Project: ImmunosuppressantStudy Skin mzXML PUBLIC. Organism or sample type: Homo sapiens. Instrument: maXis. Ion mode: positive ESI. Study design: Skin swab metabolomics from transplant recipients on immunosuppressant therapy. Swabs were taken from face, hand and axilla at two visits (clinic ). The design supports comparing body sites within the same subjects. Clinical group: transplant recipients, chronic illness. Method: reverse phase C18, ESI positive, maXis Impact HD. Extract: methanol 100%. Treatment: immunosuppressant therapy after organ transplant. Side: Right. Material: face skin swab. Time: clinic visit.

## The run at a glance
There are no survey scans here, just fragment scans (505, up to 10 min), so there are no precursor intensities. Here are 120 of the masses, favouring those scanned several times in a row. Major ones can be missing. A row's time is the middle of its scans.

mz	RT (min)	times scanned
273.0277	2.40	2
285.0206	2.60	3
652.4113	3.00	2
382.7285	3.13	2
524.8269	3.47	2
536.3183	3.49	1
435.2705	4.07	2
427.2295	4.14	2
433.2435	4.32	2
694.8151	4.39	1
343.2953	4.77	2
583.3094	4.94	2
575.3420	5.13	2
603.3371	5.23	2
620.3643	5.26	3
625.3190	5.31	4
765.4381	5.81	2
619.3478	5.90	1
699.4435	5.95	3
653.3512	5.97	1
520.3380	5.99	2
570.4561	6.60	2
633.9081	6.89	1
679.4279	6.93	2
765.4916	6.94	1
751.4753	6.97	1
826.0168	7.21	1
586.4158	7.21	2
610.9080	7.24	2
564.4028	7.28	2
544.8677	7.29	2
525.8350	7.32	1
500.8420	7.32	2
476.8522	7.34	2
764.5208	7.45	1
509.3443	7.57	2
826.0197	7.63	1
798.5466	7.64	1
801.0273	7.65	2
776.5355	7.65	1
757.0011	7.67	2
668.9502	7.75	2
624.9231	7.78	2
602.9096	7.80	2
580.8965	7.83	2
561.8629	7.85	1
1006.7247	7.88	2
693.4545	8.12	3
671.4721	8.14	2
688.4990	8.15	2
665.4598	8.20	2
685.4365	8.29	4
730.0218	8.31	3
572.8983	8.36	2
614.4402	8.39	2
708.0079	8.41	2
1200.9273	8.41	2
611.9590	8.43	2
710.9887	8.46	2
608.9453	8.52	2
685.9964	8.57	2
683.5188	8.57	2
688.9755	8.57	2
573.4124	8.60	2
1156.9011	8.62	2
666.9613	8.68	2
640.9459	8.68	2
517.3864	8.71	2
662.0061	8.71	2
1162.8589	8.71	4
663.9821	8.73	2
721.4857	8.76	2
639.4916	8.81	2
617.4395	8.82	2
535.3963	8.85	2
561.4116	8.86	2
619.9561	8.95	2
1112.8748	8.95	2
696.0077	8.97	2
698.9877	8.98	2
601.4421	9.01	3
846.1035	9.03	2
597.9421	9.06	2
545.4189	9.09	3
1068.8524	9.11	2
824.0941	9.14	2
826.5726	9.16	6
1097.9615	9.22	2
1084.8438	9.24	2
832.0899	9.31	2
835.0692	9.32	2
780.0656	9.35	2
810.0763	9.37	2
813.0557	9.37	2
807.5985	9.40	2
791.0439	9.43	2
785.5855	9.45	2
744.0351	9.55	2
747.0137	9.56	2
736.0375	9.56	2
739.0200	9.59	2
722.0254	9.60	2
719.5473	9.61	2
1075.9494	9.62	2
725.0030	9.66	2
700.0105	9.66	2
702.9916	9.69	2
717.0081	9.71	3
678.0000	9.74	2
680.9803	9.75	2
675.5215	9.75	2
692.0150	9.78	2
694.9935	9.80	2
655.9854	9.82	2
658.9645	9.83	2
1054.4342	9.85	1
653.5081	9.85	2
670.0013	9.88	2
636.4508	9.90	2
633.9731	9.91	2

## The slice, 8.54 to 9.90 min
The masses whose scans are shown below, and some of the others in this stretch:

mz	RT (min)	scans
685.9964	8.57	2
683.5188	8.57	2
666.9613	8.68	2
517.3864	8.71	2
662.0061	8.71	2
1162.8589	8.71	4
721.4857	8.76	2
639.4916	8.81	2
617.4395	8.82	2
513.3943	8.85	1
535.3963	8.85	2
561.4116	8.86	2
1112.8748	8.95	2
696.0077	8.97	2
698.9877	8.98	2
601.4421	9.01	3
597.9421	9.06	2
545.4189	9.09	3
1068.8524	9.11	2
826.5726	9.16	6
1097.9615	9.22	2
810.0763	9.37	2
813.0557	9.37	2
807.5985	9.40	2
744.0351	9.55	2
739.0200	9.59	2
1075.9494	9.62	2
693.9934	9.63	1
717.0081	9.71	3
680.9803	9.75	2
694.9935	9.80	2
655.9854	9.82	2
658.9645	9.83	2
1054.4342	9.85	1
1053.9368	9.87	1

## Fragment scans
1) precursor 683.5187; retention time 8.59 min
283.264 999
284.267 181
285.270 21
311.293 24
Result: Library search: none. Candidate ion formulas, none certain: C38H71N2O8+, score 0.08.

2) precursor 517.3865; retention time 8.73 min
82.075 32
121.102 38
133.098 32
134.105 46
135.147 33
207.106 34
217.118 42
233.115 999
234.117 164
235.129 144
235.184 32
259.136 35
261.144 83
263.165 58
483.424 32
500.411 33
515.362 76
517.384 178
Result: C30H54NaO5+; most likely C30H54O5 as [M+Na]+. No structure assigned. This ion alone may not settle the call.
Peak assignments: 233.115 = C12H18NaO3+; 235.129 = C12H20NaO3+; 263.165 = C16H23O3+; 517.384 = C30H54NaO5+ precursor

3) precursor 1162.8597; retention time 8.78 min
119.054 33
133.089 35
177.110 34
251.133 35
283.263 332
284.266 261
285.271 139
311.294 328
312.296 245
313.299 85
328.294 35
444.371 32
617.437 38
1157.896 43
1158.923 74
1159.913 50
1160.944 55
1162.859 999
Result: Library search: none. No formula scored well.

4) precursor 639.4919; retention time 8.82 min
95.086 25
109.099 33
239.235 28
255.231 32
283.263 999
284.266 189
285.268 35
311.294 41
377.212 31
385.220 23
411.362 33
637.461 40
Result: Likely 2-[2-[2-(2-dodecoxyethoxy)ethoxy]ethoxy]ethyl hexadecanoate, CCCCCCCCCCCCCCCC(=O)OCCOCCOCCOCCOCCCCCCCCCCCC or a close isomer (C36H72O6, [M+K]+).

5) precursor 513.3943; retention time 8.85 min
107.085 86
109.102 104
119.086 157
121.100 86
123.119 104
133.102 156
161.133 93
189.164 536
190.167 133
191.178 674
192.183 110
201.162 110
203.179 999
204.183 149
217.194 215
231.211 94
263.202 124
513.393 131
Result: Ion formula C33H53O4+; adduct and structure open. Class: Prenol lipids.
Peak assignments: 107.085 = C8H11+; 109.102 = C8H13+; 119.086 = C9H11+; 121.100 = C9H13+; 161.133 = C12H17+; 189.164 = C14H21+; 203.179 = C15H23+; 217.194 = C16H25+; 231.211 = C17H27+; 513.393 = C33H53O4+ precursor

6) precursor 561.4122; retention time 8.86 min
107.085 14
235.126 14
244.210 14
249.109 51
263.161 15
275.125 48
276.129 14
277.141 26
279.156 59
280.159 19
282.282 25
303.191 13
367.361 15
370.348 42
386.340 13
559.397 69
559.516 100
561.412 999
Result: Tentative composition C32H58NaO6+. This ion alone may not settle the call.

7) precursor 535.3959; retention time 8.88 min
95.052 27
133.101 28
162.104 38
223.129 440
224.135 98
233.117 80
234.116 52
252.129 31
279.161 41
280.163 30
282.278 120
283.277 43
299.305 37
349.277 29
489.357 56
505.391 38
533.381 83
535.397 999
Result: Tentative composition C30H56NaO6+.
Peak assignments: 223.129 = C11H20NaO3+; 233.117 = C14H17O3+; 279.161 = C16H23O4+; 489.357 = C28H50NaO5+ (loss of C2H6O); 535.397 = C30H56NaO6+ precursor

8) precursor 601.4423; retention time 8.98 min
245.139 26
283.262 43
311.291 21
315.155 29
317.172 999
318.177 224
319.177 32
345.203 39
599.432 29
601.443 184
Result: Tentative composition C37H61O6+. This scan alone may not settle the call.

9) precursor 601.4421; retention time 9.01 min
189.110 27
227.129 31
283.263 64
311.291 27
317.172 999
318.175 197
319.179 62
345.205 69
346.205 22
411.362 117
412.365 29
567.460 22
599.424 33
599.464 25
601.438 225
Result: Tentative composition C37H61O6+. This scan alone may not settle the call.

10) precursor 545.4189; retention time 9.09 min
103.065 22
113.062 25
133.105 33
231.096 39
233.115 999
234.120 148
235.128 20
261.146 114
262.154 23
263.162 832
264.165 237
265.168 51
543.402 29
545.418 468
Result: Tentative composition C34H57O5+. This scan alone may not settle the call.

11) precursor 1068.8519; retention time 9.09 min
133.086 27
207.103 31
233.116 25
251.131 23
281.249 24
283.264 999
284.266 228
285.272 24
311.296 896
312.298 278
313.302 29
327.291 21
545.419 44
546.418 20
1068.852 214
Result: Likely CCCCCCCCCCCCCCCCCC(=O)OCCOCCOCCOCCOCCOCCOCCOCCOCCOCCOCCOCCOC(=O)CCCCCCCCCCCCCCC or a close isomer (C58H114O15, [M+NH4]+).

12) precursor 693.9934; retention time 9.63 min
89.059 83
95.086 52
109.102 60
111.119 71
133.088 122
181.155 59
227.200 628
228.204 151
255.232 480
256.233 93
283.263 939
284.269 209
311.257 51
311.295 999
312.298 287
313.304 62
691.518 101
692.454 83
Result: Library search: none. No formula scored well. Fragments with one fitting formula: 109.102 C8H13+, 95.086 C7H11+, 89.059 C4H9O2+.

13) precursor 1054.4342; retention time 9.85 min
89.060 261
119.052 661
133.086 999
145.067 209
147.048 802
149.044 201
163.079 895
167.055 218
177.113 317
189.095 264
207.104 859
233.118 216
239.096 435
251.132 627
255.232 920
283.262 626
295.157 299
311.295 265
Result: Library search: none. No formula scored well. Fragments with one fitting formula: 89.060 C4H9O2+.

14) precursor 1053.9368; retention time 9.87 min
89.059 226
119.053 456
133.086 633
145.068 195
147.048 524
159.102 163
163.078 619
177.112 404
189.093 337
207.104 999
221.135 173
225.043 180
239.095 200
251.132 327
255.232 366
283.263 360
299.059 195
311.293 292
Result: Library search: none. No formula scored well. Fragments with one fitting formula: 159.102 C8H15O3+, 89.059 C4H9O2+.

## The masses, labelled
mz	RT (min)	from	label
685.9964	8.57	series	probably a PEG-type polymer or detergent, one of a series with steps of C2H4O
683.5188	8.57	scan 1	unlabelled
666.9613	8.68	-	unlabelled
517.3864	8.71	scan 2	probably C30H54O5 [M+Na]+
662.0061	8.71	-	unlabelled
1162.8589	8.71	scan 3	unlabelled
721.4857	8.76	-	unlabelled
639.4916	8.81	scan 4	likely 2-[2-[2-(2-dodecoxyethoxy)ethoxy]ethoxy]ethyl hexadecanoate or an isomer, C36H72O6 [M+K]+, usually a lab contaminant
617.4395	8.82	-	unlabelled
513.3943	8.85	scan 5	C33H53O4+
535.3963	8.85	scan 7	tentatively C30H56NaO6+
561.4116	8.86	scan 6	tentatively C32H58NaO6+
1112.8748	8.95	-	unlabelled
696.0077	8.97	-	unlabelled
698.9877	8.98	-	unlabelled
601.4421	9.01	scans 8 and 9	tentatively C37H61O6+
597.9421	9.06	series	probably a PEG-type polymer or detergent, one of a series with steps of C2H4O
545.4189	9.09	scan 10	tentatively C34H57O5+
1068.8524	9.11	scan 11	likely CCCCCCCCCCCCCCCCCC(=O)OCCOCCOCCOCCOCCOCCOCCOCCOCCOCCOCCOCCOC(=O)CCCCCCCCCCCCCCC or an isomer, C58H114O15 [M+NH4]+, usually a lab contaminant
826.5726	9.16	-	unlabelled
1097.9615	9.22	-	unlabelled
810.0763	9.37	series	probably a PEG-type polymer or detergent, one of a series with steps of C2H4O
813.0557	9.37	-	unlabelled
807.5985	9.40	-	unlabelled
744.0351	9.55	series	probably a PEG-type polymer or detergent, one of a series with steps of C2H4O
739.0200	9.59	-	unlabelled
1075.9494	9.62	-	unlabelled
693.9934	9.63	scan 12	unlabelled
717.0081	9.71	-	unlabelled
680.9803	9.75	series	probably a PEG-type polymer or detergent, one of a series with steps of C2H4O
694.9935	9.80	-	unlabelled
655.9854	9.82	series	probably a PEG-type polymer or detergent, one of a series with steps of C2H4O
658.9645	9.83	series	probably a PEG-type polymer or detergent, one of a series with steps of C2H4O
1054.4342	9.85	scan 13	unlabelled
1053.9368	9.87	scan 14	unlabelled